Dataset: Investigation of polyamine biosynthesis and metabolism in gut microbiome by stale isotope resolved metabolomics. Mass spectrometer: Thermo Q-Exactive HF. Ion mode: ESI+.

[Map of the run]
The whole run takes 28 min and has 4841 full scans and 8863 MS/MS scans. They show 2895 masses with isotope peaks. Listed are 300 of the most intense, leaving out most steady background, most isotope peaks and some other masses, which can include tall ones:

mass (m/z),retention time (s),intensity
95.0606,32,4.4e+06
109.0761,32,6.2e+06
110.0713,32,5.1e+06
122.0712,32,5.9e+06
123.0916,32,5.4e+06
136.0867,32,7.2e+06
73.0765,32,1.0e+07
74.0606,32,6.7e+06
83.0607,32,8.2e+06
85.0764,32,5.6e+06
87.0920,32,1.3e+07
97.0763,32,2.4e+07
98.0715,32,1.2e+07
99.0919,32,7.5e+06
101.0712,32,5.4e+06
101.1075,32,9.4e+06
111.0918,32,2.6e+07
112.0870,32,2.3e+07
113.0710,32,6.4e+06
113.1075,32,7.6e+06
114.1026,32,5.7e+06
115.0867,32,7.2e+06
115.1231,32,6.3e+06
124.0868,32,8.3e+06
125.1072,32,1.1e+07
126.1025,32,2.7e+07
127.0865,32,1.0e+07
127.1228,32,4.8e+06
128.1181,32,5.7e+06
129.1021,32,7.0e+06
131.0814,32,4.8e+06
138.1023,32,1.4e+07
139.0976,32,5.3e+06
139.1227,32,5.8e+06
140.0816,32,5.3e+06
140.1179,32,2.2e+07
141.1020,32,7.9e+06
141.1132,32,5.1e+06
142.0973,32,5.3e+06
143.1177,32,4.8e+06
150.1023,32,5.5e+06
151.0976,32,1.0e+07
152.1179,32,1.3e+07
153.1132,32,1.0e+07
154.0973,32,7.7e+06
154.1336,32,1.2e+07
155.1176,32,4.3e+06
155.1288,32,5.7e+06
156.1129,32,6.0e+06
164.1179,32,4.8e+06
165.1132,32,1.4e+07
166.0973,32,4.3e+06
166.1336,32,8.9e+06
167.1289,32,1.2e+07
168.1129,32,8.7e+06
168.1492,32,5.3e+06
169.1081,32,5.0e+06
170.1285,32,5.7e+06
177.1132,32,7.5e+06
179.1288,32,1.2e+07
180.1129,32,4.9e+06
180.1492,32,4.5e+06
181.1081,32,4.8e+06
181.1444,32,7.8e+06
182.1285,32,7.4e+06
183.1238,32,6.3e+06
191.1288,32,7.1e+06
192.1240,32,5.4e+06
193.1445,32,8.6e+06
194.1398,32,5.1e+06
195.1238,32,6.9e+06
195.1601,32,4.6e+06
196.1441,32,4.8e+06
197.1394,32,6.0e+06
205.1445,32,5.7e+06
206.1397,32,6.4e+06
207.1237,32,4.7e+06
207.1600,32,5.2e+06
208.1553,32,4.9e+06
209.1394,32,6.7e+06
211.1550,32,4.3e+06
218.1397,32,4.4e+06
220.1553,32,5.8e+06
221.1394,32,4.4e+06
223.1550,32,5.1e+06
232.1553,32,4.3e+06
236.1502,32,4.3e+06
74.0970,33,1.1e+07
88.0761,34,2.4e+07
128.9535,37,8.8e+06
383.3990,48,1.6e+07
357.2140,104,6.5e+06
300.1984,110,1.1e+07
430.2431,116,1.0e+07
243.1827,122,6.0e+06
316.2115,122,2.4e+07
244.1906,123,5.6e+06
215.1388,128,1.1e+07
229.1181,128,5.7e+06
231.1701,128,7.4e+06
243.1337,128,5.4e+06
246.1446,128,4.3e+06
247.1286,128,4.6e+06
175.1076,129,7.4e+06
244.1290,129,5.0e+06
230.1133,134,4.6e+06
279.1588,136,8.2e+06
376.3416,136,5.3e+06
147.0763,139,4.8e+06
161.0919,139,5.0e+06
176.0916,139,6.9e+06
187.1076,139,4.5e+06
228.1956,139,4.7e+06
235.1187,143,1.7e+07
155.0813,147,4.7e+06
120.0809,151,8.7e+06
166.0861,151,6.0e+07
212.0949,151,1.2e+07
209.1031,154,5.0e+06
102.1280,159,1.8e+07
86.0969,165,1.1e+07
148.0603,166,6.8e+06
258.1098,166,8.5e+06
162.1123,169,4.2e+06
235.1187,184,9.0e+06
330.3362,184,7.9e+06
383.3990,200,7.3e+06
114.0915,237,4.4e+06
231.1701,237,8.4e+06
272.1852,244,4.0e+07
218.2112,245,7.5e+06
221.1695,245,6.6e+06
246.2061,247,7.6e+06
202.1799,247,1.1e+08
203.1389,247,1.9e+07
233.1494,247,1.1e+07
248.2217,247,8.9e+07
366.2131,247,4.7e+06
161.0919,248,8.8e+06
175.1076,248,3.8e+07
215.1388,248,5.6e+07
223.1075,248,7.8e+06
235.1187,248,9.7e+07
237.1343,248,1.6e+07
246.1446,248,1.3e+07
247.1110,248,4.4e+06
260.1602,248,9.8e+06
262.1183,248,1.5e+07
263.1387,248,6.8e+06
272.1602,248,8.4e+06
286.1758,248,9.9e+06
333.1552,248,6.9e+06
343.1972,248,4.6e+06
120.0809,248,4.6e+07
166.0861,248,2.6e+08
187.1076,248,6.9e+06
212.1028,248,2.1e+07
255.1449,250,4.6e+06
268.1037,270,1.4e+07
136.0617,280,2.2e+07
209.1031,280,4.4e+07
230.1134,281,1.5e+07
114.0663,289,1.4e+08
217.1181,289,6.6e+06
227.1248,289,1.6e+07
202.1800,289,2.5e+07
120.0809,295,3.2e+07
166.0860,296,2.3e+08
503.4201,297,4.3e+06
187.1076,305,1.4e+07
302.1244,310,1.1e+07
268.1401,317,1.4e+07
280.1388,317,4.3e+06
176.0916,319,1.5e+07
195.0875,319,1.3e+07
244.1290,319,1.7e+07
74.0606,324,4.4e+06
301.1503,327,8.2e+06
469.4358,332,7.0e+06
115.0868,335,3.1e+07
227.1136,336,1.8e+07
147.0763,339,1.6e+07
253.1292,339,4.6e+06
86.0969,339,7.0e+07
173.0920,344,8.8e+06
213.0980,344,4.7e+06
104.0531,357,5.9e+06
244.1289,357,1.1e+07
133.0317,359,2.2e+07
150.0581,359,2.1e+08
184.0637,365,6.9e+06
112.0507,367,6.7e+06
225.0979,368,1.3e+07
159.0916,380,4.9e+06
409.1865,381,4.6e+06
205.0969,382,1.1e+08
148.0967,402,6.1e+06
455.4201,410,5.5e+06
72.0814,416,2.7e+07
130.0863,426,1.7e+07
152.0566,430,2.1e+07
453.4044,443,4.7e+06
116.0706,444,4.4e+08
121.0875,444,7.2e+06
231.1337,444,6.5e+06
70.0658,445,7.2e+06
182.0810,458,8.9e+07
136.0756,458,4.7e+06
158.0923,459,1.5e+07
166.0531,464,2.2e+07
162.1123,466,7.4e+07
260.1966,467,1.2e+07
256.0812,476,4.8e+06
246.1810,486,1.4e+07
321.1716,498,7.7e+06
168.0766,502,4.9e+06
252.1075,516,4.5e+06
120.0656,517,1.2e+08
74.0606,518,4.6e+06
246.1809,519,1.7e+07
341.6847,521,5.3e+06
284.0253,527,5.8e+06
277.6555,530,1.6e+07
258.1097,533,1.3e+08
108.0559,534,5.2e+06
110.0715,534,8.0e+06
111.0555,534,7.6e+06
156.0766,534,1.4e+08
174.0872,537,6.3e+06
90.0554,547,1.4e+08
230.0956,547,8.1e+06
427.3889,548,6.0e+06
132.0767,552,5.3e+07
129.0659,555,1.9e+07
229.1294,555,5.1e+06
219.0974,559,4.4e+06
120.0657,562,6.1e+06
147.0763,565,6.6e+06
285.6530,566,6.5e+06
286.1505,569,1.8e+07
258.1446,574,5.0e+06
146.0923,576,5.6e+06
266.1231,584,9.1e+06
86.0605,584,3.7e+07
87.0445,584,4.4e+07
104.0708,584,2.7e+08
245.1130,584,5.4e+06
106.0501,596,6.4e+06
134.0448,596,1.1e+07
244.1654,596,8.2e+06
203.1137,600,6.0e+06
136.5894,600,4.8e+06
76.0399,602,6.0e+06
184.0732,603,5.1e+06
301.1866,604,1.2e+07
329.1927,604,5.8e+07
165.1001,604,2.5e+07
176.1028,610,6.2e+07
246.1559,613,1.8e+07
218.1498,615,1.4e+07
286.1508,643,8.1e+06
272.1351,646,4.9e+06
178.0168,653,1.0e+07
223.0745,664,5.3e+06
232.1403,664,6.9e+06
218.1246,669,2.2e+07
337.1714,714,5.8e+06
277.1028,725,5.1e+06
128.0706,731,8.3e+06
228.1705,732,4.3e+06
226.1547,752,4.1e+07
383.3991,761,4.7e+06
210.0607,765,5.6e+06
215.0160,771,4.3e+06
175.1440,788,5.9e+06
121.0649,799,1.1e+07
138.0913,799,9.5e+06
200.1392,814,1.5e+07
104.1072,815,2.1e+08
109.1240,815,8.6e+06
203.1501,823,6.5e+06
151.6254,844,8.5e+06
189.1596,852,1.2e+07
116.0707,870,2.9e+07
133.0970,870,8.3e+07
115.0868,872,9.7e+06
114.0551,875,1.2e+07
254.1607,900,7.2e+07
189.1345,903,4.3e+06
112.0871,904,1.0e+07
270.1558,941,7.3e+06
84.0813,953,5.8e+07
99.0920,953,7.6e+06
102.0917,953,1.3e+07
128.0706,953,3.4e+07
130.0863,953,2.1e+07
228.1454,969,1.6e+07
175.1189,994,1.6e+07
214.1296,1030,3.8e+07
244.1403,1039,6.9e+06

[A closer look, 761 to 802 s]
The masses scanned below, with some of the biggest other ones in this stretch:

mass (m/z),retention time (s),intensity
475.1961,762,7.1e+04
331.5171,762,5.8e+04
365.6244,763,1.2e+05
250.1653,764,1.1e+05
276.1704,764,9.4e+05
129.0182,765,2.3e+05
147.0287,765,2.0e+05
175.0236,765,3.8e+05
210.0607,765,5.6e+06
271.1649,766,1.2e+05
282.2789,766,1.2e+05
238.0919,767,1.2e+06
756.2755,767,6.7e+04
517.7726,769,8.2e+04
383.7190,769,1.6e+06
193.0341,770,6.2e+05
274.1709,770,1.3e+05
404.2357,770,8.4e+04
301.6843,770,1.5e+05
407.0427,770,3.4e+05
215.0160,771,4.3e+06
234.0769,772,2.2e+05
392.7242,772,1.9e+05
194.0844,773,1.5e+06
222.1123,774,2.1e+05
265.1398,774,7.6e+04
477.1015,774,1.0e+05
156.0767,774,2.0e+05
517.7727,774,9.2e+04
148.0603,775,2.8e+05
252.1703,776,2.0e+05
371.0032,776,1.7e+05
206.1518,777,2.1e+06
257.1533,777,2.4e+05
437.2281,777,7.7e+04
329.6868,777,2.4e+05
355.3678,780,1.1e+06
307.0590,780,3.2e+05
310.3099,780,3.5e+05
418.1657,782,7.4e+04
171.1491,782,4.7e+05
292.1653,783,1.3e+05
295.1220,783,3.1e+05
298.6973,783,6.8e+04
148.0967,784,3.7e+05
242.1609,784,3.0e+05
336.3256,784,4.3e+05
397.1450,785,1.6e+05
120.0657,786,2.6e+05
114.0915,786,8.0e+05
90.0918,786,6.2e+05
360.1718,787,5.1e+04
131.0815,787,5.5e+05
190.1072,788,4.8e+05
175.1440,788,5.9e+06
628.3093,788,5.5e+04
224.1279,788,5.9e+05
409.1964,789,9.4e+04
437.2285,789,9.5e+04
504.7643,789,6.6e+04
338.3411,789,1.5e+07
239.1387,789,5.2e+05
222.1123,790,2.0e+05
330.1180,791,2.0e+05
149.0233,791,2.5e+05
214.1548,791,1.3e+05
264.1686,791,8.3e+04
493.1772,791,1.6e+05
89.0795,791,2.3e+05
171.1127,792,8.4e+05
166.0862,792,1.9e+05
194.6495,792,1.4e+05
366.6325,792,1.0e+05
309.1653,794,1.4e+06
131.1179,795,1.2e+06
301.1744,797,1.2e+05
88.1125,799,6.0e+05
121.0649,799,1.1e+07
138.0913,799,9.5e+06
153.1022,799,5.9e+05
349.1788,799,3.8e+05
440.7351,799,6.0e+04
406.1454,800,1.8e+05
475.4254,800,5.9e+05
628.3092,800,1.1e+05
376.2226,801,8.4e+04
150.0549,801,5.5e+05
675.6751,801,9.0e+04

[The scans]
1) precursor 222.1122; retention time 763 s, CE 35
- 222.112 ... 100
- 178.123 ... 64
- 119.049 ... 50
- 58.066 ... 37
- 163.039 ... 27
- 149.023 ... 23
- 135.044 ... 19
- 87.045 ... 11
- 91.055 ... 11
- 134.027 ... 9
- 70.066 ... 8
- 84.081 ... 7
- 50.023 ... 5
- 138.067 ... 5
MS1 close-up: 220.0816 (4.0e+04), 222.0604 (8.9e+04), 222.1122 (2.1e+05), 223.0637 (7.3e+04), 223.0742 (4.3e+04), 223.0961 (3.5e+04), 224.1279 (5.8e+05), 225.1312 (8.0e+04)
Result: Composition C12H16NO3+; not identified further. Estimated probability 1.00.
Assigned peaks: 58.066 C3H8N+ loss of C9H8O3; 70.066 C4H8N+ loss of C8H8O3; 84.081 C5H10N+ loss of C7H6O3; 87.045 C4H7O2+ loss of C8H9NO; 91.055 C7H7+ loss of C5H9NO3; 119.049 C8H7O+ loss of C4H9NO2; 135.044 C8H7O2+ loss of C4H9NO; 149.023 C8H5O3+ loss of C4H11N; 163.039 C9H7O3+ loss of C3H9N; 178.123 C11H16NO+ loss of CO2; 222.112 C12H16NO3+ (precursor)
Structure candidates for C12H16NO3 [M]+, most likely first: 9% C[N+](C)(C)CC(=O)c1ccc(C(=O)O)cc1 (in silico); 7% C[N+](C)(C)C(C(=O)O)C(=O)c1ccccc1 (in silico); 84% none of these

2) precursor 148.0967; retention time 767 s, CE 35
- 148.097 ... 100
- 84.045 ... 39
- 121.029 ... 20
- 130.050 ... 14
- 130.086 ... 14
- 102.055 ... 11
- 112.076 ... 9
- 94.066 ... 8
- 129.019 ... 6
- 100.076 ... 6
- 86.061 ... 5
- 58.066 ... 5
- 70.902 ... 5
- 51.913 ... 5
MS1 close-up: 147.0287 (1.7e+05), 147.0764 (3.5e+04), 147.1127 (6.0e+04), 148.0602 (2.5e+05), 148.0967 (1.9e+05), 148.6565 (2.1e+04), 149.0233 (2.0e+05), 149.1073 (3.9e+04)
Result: Composition C6H14NO3+; not identified further. Estimated probability 1.00.
Assigned peaks: 58.066 C3H8N+ loss of C3H6O3; 84.045 C4H6NO+; 86.061 C4H8NO+ loss of C2H6O2; 94.066 C6H8N+ loss of 3 H2O; 100.076 C5H10NO+ loss of CH4O2; 102.055 C4H8NO2+ loss of C2H6O; 112.076 C6H10NO+ loss of 2 H2O; 130.086 C6H12NO2+ loss of H2O; 148.097 C6H14NO3+ (precursor)

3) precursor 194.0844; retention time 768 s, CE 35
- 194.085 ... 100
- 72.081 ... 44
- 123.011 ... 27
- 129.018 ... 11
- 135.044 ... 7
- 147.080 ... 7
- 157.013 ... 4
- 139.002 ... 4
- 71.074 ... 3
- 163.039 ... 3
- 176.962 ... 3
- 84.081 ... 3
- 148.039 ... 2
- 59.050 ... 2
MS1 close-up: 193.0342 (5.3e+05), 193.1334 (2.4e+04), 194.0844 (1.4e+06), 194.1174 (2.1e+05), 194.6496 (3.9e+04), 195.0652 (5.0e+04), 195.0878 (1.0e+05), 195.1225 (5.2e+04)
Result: Ion formula probably C7H16NO3S+. Estimated probability 0.77.
Assigned peaks: 72.081 C4H10N+ loss of C3H6O3S; 84.081 C5H10N+ loss of C2H6O3S; 123.011 C3H7O3S+ loss of C4H9N; 194.085 C7H16NO3S+ (precursor)

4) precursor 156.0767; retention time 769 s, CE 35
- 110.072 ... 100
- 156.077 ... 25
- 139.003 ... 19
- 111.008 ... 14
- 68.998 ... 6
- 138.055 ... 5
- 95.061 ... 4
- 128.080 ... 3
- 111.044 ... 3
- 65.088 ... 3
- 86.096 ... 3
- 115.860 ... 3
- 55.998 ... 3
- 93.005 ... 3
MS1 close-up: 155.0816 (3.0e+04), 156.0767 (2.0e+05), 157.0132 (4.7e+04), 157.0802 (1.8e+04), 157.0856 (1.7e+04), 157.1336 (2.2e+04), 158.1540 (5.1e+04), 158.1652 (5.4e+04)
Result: [M+H]+ of C6H9N3O2; best candidate, uncertain: histidine, NC(Cc1c[nH]cn1)C(=O)O. Estimated probability 0.63. Likely class: Carboxylic acids and derivatives. A better scan would help confirm this.
Assigned peaks: 68.998 C3HO2+ loss of C3H9N3; 95.061 C5H7N2+ loss of CH3NO2; 110.072 C5H8N3+ loss of CH2O2; 156.077 C6H10N3O2+ (precursor)
Structure candidates for C6H9N3O2 [M+H]+, most likely first: 63% histidine, NC(Cc1c[nH]cn1)C(=O)O; 37% none of these

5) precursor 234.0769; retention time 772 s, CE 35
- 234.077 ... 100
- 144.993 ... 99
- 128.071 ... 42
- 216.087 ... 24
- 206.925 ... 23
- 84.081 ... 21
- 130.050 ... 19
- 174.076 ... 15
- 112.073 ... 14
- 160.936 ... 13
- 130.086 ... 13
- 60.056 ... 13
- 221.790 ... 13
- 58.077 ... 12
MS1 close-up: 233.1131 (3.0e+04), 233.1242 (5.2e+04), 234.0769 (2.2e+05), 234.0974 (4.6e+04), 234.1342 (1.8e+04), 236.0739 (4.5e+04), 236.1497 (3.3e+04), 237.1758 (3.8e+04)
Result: Likely formula C7H17NO4S ([M+Na]+, ion C7H17NNaO4S+). Estimated probability 0.92. Likely class: Organic sulfonic acids and derivatives. A better scan would help confirm this.
Assigned peaks: 84.081 C5H10N+; 112.073 C4H11NNaO+ loss of C3H6O3S; 128.071 C6H10NO2+; 130.050 C5H8NO3+; 130.086 C6H12NO2+; 144.993 C3H6NaO3S+ loss of C4H11NO; 234.077 C7H17NNaO4S+ (precursor)
Structure candidates for C7H17NO4S [M+Na]+, most likely first: 48% C[N+](C)(CCO)CCCS(=O)(=O)[O-]; 52% none of these

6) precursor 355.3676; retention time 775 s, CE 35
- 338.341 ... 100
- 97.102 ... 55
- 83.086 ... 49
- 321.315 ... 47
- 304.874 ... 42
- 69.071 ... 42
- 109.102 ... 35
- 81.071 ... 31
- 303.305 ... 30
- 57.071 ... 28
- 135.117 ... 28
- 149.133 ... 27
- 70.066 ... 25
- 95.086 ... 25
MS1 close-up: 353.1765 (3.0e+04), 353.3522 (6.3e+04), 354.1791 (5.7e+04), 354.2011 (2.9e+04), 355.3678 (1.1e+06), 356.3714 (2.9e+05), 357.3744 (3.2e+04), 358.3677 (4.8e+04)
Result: Composition C22H47N2O+; not identified further. Estimated probability 0.98.
Assigned peaks: 57.071 C4H9+; 69.071 C5H9+; 70.066 C4H8N+; 81.071 C6H9+; 83.086 C6H11+; 95.086 C7H11+; 97.102 C7H13+; 109.102 C8H13+; 135.117 C10H15+; 149.133 C11H17+

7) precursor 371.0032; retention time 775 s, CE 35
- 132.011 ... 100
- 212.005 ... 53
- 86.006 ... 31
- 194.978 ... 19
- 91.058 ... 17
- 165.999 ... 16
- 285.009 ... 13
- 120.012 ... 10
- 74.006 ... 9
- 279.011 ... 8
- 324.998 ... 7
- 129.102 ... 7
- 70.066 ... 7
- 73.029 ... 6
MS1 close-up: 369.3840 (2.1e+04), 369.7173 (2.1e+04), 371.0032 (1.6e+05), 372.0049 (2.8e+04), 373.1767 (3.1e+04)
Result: Low-mass fragments fit 129.102 C6H13N2O+, 73.029 C3H5O2+, 70.066 C4H8N+. Formula: undetermined. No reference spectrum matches.

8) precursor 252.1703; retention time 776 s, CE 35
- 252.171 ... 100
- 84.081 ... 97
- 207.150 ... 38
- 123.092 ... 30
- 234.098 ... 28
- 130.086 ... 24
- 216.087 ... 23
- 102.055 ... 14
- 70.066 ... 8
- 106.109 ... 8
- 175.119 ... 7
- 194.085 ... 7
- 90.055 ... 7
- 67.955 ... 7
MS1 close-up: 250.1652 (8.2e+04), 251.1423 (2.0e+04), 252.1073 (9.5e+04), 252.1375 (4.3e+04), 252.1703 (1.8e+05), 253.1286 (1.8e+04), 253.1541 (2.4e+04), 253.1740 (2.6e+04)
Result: Ion formula probably C13H22N3O2+. This spectrum alone may not be enough to confirm it. Estimated probability 0.75.
Assigned peaks: 70.066 C4H8N+ loss of C9H14N2O2; 84.081 C5H10N+ loss of C8H12N2O2; 90.055 C3H8NO2+ loss of C10H14N2; 102.055 C4H8NO2+ loss of C9H14N2; 123.092 C7H11N2+ loss of C6H11NO2; 130.086 C6H12NO2+ loss of C7H10N2; 207.150 C12H19N2O+ loss of CH3NO; 252.171 C13H22N3O2+ (precursor)
Structure candidates for C13H22N3O2 [M]+, most likely first: 12% CN(C)c1cc[n+](CCCCC(N)C(=O)O)cc1 (in silico); 88% none of these

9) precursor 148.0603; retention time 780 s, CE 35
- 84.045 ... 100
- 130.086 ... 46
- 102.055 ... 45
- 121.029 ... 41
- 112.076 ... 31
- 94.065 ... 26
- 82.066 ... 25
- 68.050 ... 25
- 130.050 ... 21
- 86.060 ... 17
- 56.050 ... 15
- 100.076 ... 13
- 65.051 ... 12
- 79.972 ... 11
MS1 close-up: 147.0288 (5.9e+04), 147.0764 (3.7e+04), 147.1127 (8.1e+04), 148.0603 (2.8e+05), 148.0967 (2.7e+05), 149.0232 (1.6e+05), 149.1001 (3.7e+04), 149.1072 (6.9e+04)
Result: [M+H]+ of C5H9NO4; best candidate, uncertain: glutamic acid, NC(CCC(=O)O)C(=O)O. This spectrum alone may not be enough to confirm it. Estimated probability 0.59. The spectrum may be mixed.
Assigned peaks: 56.050 C3H6N+ loss of C2H4O4; 68.050 C4H6N+ loss of CH4O4; 84.045 C4H6NO+ loss of CH2O2 + H2O; 86.060 C4H8NO+ loss of CH2O3; 102.055 C4H8NO2+ loss of CH2O2; 130.050 C5H8NO3+ loss of H2O
Structure candidates for C5H9NO4 [M+H]+, most likely first: 59% glutamic acid, NC(CCC(=O)O)C(=O)O; 41% none of these

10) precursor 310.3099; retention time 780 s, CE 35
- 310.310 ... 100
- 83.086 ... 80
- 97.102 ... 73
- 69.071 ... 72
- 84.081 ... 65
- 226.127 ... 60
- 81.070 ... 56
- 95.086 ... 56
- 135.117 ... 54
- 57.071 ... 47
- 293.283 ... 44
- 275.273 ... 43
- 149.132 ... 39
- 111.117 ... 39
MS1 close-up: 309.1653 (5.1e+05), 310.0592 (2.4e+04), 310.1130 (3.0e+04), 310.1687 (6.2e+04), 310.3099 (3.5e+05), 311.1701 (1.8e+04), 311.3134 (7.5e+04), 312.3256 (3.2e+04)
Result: Composition C20H40NO+; not identified further. Estimated probability 0.99.
Assigned peaks: 57.071 C4H9+; 69.071 C5H9+; 81.070 C6H9+; 83.086 C6H11+; 84.081 C5H10N+; 95.086 C7H11+; 97.102 C7H13+; 111.117 C8H15+ loss of C12H25NO; 135.117 C10H15+; 149.132 C11H17+; 275.273 C20H35+ loss of H2O + NH3; 310.310 C20H40NO+ (precursor)

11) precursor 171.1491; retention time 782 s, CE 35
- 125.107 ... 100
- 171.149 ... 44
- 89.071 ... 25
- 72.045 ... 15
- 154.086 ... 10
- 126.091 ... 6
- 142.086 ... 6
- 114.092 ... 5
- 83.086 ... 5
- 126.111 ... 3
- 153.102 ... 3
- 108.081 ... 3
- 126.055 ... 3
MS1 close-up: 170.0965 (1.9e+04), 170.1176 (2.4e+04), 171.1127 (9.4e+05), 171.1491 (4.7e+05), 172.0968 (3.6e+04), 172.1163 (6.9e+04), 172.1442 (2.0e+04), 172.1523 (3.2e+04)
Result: Likely formula C9H18N2O ([M+H]+, ion C9H19N2O+). Estimated probability 0.80. The spectrum may be mixed.
Assigned peaks: 72.045 C3H6NO+ loss of C6H13N; 83.086 C6H11+ loss of C3H8N2O; 89.071 C3H9N2O+ loss of C6H10; 114.092 C6H12NO+ loss of C3H7N; 125.107 C7H13N2+ loss of C2H6O; 126.091 C7H12NO+ loss of C2H7N; 171.149 C9H19N2O+ (precursor)

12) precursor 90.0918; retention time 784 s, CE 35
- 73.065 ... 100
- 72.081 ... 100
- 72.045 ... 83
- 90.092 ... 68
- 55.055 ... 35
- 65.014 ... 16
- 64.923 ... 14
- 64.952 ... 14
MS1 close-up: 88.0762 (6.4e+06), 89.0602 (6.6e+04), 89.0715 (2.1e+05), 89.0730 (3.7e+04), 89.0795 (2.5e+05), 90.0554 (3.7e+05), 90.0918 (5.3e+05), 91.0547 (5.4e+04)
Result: Mass differences fit NH3 to 73.065, H2O to 72.081, H2O + NH3 to 55.055. Low-mass fragments fit 73.065 C4H9O+, 72.081 C4H10N+. Formula: undetermined. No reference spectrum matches.

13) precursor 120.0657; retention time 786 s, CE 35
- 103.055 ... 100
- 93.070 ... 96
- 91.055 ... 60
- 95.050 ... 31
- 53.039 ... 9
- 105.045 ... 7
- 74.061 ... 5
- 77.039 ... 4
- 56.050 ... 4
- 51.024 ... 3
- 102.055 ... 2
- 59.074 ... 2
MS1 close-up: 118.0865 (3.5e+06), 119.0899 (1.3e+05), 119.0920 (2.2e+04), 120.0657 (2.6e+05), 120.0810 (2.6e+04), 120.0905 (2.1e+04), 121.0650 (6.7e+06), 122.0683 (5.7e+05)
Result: Composition C4H10NO3+; not identified further. Some main peaks are unassigned, so the spectrum may be mixed.

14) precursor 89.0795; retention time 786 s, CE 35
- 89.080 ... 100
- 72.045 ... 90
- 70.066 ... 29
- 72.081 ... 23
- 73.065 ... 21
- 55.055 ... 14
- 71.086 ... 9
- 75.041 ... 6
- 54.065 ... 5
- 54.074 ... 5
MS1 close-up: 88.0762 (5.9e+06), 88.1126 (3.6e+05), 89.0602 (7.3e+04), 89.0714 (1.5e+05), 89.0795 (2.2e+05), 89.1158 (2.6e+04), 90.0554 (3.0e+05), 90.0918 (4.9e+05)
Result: Formula: undetermined. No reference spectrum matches. The spectrum may be mixed.

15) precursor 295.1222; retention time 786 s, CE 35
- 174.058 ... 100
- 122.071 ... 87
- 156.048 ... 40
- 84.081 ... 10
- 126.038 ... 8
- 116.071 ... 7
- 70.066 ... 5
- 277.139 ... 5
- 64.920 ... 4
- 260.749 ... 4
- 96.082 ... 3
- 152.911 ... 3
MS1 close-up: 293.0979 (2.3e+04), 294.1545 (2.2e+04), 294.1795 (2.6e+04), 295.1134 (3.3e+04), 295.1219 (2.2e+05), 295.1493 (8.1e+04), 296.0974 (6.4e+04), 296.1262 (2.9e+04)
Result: Likely formula C13H19N4O2S ([M]+, ion C13H19N4O2S+). Estimated probability 0.87. Likely class: Diazines.
Assigned peaks: 70.066 C4H8N+; 84.081 C5H10N+; 116.071 C5H10NO2+ loss of C8H9N3S; 122.071 C6H8N3+ loss of C7H11NO2S; 126.038 C6H8NS+ loss of C7H11N3O2; 156.048 C7H10NOS+ loss of C6H9N3O; 174.058 C7H12NO2S+ loss of C6H7N3
Structure candidates for C13H19N4O2S [M]+, most likely first: 10% Cc1ncc(C[n+]2c(CO)sc(CCO)c2C)c(N)n1 (in silico); 8% Cc1ncc(C[n+]2csc(CCOCO)c2C)c(N)n1; 3% Cc1ncc(C[n+]2cc(CCO)sc2CCO)c(N)n1 (in silico); 79% none of these

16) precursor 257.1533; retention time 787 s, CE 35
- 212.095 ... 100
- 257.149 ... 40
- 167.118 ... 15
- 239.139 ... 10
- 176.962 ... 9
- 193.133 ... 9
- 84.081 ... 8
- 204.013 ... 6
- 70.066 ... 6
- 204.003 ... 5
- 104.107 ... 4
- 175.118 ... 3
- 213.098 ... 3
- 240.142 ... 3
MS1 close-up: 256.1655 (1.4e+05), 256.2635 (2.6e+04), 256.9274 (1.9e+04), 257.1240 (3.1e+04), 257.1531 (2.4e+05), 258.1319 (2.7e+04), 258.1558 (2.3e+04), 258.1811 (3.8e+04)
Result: Ion formula probably C17H21O2+. This spectrum alone may not be enough to confirm it. Some main peaks are unassigned, so the spectrum may be mixed.

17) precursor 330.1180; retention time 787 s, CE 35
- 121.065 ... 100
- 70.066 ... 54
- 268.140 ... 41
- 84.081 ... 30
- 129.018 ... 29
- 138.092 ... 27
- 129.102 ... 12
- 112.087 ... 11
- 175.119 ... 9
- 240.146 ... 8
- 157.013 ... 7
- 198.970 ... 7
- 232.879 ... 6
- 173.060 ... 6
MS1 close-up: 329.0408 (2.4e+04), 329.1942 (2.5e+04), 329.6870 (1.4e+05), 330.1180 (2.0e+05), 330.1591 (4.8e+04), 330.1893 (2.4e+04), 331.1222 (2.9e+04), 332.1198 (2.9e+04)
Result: Likely formula C14H19NO8 ([M+H]+, ion C14H20NO8+). Estimated probability 0.71. The spectrum may be mixed.
Assigned peaks: 70.066 C4H8N+; 84.081 C5H10N+; 121.065 C8H9O+; 129.018 C5H5O4+; 138.092 C8H12NO+ loss of C6H8O7; 157.013 C6H5O5+ loss of C8H15NO3; 173.060 C11H9O2+
Structure candidates for C14H19NO8 [M+H]+, most likely first: 15% O=C(O)C(O)C(O)C(O)C(O)C(=O)NCCc1ccc(O)cc1 (in silico); 3% NCCc1ccc(OC(=O)C(O)C(O)C(O)C(O)C(=O)O)cc1 (in silico); 82% none of these

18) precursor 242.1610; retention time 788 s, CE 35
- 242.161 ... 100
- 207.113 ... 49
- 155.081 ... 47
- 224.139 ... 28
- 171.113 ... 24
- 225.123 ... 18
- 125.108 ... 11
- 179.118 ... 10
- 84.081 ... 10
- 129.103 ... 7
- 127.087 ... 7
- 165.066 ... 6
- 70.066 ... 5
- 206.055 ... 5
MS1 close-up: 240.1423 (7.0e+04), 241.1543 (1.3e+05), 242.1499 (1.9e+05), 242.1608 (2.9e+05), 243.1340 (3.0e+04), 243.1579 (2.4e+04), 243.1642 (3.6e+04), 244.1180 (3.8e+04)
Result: Low-mass fragments fit 155.081 C7H11N2O2+, 129.103 C6H13N2O+, 127.087 C6H11N2O+, 125.108 C7H13N2+. Formula: undetermined. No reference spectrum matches.

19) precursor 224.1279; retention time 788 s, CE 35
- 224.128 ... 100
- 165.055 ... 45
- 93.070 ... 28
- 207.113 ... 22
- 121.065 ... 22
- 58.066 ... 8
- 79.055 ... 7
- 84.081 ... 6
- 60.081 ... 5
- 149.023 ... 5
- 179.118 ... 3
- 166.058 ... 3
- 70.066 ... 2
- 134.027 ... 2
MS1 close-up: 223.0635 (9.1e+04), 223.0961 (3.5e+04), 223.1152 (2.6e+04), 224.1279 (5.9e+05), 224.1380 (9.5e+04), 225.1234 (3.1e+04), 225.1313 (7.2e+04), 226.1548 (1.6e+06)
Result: Composition C12H18NO3+; not identified further. Estimated probability 0.99.
Assigned peaks: 58.066 C3H8N+ loss of C9H10O3; 60.081 C3H10N+ loss of C9H8O3; 70.066 C4H8N+ loss of C8H10O3; 79.055 C6H7+ loss of C6H11NO3; 84.081 C5H10N+ loss of C7H8O3; 93.070 C7H9+ loss of C5H9NO3; 121.065 C8H9O+ loss of C4H9NO2; 165.055 C9H9O3+ loss of C3H9N; 224.128 C12H18NO3+ (precursor)

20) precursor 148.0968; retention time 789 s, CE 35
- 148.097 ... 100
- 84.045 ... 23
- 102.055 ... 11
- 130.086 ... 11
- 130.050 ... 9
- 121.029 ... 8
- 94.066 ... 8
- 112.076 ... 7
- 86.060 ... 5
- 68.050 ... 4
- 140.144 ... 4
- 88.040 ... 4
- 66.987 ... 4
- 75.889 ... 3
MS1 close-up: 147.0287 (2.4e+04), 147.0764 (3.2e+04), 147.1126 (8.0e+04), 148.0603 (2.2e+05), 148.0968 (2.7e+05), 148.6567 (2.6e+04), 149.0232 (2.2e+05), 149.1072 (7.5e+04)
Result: Composition C6H14NO3+; not identified further. Estimated probability 1.00.
Assigned peaks: 68.050 C4H6N+; 84.045 C4H6NO+; 86.060 C4H8NO+ loss of C2H6O2; 88.040 C3H6NO2+ loss of C3H8O; 94.066 C6H8N+ loss of 3 H2O; 102.055 C4H8NO2+ loss of C2H6O; 112.076 C6H10NO+ loss of 2 H2O; 130.086 C6H12NO2+ loss of H2O; 148.097 C6H14NO3+ (precursor)

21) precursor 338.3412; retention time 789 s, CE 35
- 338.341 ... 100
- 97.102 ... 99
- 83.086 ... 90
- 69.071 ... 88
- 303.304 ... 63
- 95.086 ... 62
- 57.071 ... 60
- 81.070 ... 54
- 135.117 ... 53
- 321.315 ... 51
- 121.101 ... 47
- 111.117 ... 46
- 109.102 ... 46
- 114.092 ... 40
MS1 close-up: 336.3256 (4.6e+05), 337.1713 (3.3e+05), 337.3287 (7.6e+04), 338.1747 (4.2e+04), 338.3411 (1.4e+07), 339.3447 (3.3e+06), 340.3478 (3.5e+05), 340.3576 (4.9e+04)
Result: Lipid FA 22:1 amide (C22H43NO, [M+H]+), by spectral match. The chain is known only by its carbons and double bonds. Class: fatty acid amide.
Assigned peaks: 57.071 C4H9+; 69.071 C5H9+; 81.070 C6H9+; 83.086 C6H11+; 95.086 C7H11+; 97.102 C7H13+; 109.102 C8H13+; 111.117 C8H15+; 114.092 C6H12NO+; 121.101 C9H13+; 135.117 C10H15+; 303.304 C22H39+ loss of H2O + NH3; 321.315 C22H41O+ loss of NH3; 338.341 C22H44NO+ (precursor)

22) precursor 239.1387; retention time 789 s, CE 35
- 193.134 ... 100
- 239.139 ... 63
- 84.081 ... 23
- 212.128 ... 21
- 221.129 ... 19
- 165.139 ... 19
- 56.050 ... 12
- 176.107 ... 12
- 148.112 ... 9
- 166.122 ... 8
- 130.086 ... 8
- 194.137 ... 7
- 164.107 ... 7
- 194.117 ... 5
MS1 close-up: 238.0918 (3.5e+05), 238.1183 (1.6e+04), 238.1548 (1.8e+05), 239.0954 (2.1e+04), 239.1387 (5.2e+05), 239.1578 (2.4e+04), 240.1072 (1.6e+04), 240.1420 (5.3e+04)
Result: Composition C12H19N2O3+; not identified further. Estimated probability 0.98. Likely class: Carboxylic acids and derivatives.
Assigned peaks: 56.050 C3H6N+ loss of C9H13NO3; 84.081 C5H10N+ loss of C7H9NO3; 130.086 C6H12NO2+ loss of C6H7NO; 148.112 C10H14N+ loss of C2H5NO3; 164.107 C10H14NO+ loss of C2H5NO2; 165.139 C10H17N2+ loss of C2H2O3; 166.122 C10H16NO+ loss of C2H3NO2; 176.107 C11H14NO+ loss of CH5NO2; 193.134 C11H17N2O+ loss of CH2O2; 194.117 C11H16NO2+ loss of CH3NO; 212.128 C11H18NO3+ loss of HCN; 221.129 C12H17N2O2+ loss of H2O; 239.139 C12H19N2O3+ (precursor)

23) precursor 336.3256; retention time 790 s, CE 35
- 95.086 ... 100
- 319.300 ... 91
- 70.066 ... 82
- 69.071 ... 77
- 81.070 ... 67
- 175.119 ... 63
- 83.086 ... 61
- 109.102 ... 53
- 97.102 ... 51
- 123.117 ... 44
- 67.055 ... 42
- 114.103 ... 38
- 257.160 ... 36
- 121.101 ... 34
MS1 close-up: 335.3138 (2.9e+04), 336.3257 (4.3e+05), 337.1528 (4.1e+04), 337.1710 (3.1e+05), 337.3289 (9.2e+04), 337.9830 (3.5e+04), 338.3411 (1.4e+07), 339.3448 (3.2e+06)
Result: Composition C22H42NO+; not identified further. Estimated probability 0.94.
Assigned peaks: 67.055 C5H7+; 69.071 C5H9+; 70.066 C4H8N+; 81.070 C6H9+; 83.086 C6H11+; 95.086 C7H11+; 97.102 C7H13+; 109.102 C8H13+; 121.101 C9H13+; 123.117 C9H15+; 319.300 C22H39O+ loss of NH3

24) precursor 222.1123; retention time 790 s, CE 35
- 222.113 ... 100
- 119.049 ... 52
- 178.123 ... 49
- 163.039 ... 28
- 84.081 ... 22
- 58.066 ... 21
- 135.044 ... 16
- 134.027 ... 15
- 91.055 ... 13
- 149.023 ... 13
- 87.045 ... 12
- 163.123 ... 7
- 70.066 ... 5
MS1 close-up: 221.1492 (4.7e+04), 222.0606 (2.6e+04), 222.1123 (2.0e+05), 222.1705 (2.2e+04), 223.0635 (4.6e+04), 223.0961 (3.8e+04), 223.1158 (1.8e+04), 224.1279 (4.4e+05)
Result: Composition C12H16NO3+; not identified further. Estimated probability 1.00.
Assigned peaks: 58.066 C3H8N+ loss of C9H8O3; 70.066 C4H8N+ loss of C8H8O3; 84.081 C5H10N+ loss of C7H6O3; 87.045 C4H7O2+ loss of C8H9NO; 91.055 C7H7+ loss of C5H9NO3; 119.049 C8H7O+ loss of C4H9NO2; 135.044 C8H7O2+ loss of C4H9NO; 149.023 C8H5O3+ loss of C4H11N; 163.039 C9H7O3+ loss of C3H9N; 178.123 C11H16NO+ loss of CO2; 222.113 C12H16NO3+ (precursor)
Structure candidates for C12H16NO3 [M]+, most likely first: 9% C[N+](C)(C)CC(=O)c1ccc(C(=O)O)cc1 (in silico); 7% C[N+](C)(C)C(C(=O)O)C(=O)c1ccccc1 (in silico); 84% none of these

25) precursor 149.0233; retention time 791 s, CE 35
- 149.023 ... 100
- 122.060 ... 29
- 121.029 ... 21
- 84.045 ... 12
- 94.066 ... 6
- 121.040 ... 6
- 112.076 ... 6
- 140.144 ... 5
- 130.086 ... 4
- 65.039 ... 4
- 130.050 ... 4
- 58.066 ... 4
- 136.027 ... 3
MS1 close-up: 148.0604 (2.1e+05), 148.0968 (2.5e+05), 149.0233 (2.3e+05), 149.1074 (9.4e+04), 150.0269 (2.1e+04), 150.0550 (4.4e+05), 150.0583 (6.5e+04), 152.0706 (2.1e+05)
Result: Composition C8H5O3+; not identified further. A better scan would help confirm this.

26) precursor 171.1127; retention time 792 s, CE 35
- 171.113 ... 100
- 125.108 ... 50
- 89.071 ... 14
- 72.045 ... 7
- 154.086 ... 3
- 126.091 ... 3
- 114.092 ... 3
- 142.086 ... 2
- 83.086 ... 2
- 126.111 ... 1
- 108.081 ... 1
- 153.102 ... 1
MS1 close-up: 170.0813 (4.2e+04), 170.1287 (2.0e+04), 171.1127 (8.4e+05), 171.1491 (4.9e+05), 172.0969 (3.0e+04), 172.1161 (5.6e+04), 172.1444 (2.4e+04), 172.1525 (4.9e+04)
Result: Composition C8H15N2O2+; not identified further. Estimated probability 0.99.
Assigned peaks: 72.045 C3H6NO+ loss of C5H9NO; 83.086 C6H11+ loss of C2H4N2O2; 89.071 C3H9N2O+ loss of C5H6O; 114.092 C6H12NO+ loss of C2H3NO; 125.108 C7H13N2+ loss of CH2O2; 126.091 C7H12NO+ loss of CH3NO; 142.086 C7H12NO2+ loss of CH3N; 154.086 C8H12NO2+ loss of NH3; 171.113 C8H15N2O2+ (precursor)

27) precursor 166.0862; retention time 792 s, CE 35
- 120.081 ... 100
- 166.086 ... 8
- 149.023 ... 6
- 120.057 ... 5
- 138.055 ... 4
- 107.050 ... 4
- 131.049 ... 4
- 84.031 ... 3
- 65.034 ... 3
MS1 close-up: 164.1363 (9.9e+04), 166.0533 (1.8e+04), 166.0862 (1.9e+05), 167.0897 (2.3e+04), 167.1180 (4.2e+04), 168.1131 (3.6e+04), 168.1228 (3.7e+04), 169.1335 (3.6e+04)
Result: Best structure, with high confidence: Phenylalanine, NC(Cc1ccccc1)C(=O)O (C9H11NO2, [M+H]+). Estimated probability 0.97. Likely class: Carboxylic acids and derivatives.
Assigned peaks: 107.050 C7H7O+ loss of C2H5NO; 120.081 C8H10N+ phenylalanine immonium; 138.055 C7H8NO2+ loss of C2H4; 166.086 C9H12NO2+ (precursor)
Structure candidates for C9H11NO2 [M+H]+, most likely first: 97% Phenylalanine, NC(Cc1ccccc1)C(=O)O; 3% none of these

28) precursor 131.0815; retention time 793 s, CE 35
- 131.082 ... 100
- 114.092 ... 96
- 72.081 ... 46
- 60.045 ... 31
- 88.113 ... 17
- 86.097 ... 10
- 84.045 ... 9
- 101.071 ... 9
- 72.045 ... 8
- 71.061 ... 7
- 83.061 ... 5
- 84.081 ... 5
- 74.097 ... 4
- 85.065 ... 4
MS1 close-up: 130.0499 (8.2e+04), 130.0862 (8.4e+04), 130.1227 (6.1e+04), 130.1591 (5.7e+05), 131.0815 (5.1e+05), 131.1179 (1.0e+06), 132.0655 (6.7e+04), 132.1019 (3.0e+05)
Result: Likely formula C5H10N2O2 ([M+H]+, ion C5H11N2O2+). The spectrum may be mixed.

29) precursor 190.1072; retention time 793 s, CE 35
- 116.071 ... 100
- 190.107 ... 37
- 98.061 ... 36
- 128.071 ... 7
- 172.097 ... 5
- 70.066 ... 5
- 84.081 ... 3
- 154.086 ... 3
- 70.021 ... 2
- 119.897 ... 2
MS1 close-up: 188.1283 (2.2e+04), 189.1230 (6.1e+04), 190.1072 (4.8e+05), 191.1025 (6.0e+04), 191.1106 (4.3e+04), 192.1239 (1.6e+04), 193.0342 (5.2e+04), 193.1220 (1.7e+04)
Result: Composition C8H16NO4+; not identified further. Estimated probability 1.00. Likely class: Carboxylic acids and derivatives.
Assigned peaks: 70.066 C4H8N+ loss of C4H8O4; 98.061 C5H8NO+ loss of C3H8O3; 116.071 C5H10NO2+ loss of C3H6O2; 128.071 C6H10NO2+ loss of C2H6O2; 172.097 C8H14NO3+ loss of H2O; 190.107 C8H16NO4+ (precursor)

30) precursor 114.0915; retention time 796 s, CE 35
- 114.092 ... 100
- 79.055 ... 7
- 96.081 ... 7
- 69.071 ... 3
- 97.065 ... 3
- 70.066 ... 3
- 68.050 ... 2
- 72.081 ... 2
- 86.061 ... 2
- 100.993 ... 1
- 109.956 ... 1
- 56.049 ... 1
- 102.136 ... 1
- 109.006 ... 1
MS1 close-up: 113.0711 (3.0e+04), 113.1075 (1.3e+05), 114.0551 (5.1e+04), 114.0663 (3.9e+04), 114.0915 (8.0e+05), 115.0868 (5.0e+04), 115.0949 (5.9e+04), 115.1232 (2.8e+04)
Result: Composition C6H12NO+; not identified further. Estimated probability 1.00.
Assigned peaks: 56.049 C3H6N+ loss of C3H6O; 68.050 C4H6N+ loss of C2H6O; 69.071 C5H9+ loss of CH3NO; 70.066 C4H8N+ loss of C2H4O; 72.081 C4H10N+ loss of C2H2O; 79.055 C6H7+ loss of H2O + NH3; 86.061 C4H8NO+ loss of C2H4; 96.081 C6H10N+ loss of H2O; 97.065 C6H9O+ loss of NH3; 114.092 C6H12NO+ (precursor)

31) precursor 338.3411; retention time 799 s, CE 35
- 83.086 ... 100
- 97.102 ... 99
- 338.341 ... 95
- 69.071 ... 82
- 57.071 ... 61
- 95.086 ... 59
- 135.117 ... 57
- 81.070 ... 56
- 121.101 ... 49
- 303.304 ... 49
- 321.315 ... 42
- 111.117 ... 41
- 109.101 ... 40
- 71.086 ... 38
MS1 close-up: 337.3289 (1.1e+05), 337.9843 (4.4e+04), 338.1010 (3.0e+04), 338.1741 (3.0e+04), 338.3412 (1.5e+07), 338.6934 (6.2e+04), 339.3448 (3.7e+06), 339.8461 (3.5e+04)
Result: Composition C22H44NO+; not identified further. Estimated probability 1.00. Likely class: Fatty Acyls.
Assigned peaks: 57.071 C4H9+; 69.071 C5H9+; 71.086 C5H11+; 81.070 C6H9+; 83.086 C6H11+; 95.086 C7H11+; 97.102 C7H13+; 109.101 C8H13+; 111.117 C8H15+; 121.101 C9H13+; 135.117 C10H15+; 303.304 C22H39+ loss of H2O + NH3; 321.315 C22H41O+ loss of NH3; 338.341 C22H44NO+ (precursor)

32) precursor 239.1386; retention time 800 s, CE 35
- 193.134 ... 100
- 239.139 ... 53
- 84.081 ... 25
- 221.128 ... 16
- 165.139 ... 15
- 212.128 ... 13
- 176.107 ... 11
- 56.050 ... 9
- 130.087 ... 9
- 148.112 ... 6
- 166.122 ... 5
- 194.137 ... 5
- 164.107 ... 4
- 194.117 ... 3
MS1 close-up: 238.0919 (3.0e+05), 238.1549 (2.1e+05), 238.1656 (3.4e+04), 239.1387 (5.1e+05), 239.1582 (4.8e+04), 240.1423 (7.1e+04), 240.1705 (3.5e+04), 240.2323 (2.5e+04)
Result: Composition C12H19N2O3+; not identified further. Estimated probability 0.99.
Assigned peaks: 56.050 C3H6N+ loss of C9H13NO3; 84.081 C5H10N+ loss of C7H9NO3; 130.087 C6H12NO2+ loss of C6H7NO; 148.112 C10H14N+ loss of C2H5NO3; 165.139 C10H17N2+ loss of C2H2O3; 166.122 C10H16NO+ loss of C2H3NO2; 176.107 C11H14NO+ loss of CH5NO2; 193.134 C11H17N2O+ loss of CH2O2; 212.128 C11H18NO3+ loss of HCN; 221.128 C12H17N2O2+ loss of H2O; 239.139 C12H19N2O3+ (precursor)

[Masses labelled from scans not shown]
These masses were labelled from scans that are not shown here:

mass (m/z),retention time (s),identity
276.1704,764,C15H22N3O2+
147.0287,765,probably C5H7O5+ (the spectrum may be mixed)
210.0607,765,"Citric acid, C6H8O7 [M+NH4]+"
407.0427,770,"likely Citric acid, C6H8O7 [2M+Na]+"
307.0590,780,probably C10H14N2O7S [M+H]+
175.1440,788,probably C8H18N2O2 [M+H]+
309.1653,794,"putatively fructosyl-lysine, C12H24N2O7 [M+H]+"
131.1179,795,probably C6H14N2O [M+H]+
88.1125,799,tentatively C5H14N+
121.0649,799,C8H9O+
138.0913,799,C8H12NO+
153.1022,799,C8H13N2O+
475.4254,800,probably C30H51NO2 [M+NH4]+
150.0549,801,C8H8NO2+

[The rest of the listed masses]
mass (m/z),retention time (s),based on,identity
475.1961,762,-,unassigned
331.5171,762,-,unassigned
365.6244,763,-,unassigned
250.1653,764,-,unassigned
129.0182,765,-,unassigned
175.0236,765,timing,probably [M+H-H2O]+ of the molecule that gives 210.0607 (Citric acid)
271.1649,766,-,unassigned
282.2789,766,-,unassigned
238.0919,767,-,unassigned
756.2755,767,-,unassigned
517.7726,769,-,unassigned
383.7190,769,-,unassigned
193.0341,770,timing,probably [M+H]+ of the molecule that gives 210.0607 (Citric acid)
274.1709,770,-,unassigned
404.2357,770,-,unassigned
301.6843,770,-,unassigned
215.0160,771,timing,probably [M+Na]+ of the molecule that gives 407.0427 (likely Citric acid)
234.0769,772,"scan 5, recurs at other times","probably C7H17NO4S [M+Na]+ (perhaps background, or a peak's tail)"
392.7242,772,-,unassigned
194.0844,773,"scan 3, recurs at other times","tentatively C7H16NO3S+ (perhaps background, or a peak's tail)"
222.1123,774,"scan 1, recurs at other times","C12H16NO3+ (perhaps background, or a peak's tail)"
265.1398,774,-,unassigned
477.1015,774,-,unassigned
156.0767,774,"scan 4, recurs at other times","tentatively histidine, C6H9N3O2 [M+H]+ (perhaps background, or a peak's tail)"
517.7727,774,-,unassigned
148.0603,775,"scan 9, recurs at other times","tentatively glutamic acid, C5H9NO4 [M+H]+ (the spectrum may be mixed) (perhaps background, or a peak's tail)"
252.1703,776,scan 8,tentatively C13H22N3O2+
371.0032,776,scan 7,unassigned
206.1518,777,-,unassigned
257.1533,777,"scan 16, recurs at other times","tentatively C17H21O2+ (the spectrum may be mixed) (perhaps background, or a peak's tail)"
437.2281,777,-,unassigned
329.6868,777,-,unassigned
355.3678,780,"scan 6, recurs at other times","C22H47N2O+ (perhaps background, or a peak's tail)"
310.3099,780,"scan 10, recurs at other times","C20H40NO+ (perhaps background, or a peak's tail)"
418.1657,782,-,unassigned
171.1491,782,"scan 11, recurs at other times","probably C9H18N2O [M+H]+ (the spectrum may be mixed) (perhaps background, or a peak's tail)"
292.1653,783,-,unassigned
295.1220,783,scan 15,probably C13H19N4O2S [M]+
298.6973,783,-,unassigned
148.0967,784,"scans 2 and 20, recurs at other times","C6H14NO3+ (perhaps background, or a peak's tail)"
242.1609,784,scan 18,unassigned
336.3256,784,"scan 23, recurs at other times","C22H42NO+ (perhaps background, or a peak's tail)"
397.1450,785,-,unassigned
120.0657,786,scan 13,probably C4H10NO3+ (the spectrum may be mixed)
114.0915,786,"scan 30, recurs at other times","C6H12NO+ (perhaps background, or a peak's tail)"
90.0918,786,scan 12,unassigned
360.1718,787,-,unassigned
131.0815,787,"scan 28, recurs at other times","probably C5H10N2O2 [M+H]+ (the spectrum may be mixed) (perhaps background, or a peak's tail)"
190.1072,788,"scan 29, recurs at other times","C8H16NO4+ (perhaps background, or a peak's tail)"
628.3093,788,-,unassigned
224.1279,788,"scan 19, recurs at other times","C12H18NO3+ (perhaps background, or a peak's tail)"
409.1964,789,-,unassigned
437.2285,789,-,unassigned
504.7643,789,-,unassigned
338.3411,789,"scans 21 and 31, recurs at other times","putatively FA 22:1 amide, C22H43NO [M+H]+, usually a lab contaminant (perhaps background, or a peak's tail)"
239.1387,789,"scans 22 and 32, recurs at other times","C12H19N2O3+ (perhaps background, or a peak's tail)"
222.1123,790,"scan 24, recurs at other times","C12H16NO3+ (perhaps background, or a peak's tail)"
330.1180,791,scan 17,probably C14H19NO8 [M+H]+ (the spectrum may be mixed)
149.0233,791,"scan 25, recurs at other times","probably C8H5O3+ (perhaps background, or a peak's tail)"
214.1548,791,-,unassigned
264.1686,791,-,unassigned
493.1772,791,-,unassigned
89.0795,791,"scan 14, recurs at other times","unassigned (perhaps background, or a peak's tail)"
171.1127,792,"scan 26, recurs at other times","C8H15N2O2+ (perhaps background, or a peak's tail)"
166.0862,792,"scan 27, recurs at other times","Phenylalanine, C9H11NO2 [M+H]+ (perhaps background, or a peak's tail)"
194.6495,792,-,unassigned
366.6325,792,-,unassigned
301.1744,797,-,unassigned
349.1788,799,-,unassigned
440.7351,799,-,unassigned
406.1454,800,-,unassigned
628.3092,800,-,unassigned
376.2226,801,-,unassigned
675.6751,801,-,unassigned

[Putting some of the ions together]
- At 765 s, 3 masses probably come from one molecule, Citric acid (C6H8O7): 210.0607 [M+NH4]+, 193.0341 [M+H]+ and 175.0236 [M+H-H2O]+.
- At 770 s, 2 masses probably come from one molecule, likely Citric acid (C6H8O7): 407.0427 [2M+Na]+ and 215.0160 [M+Na]+.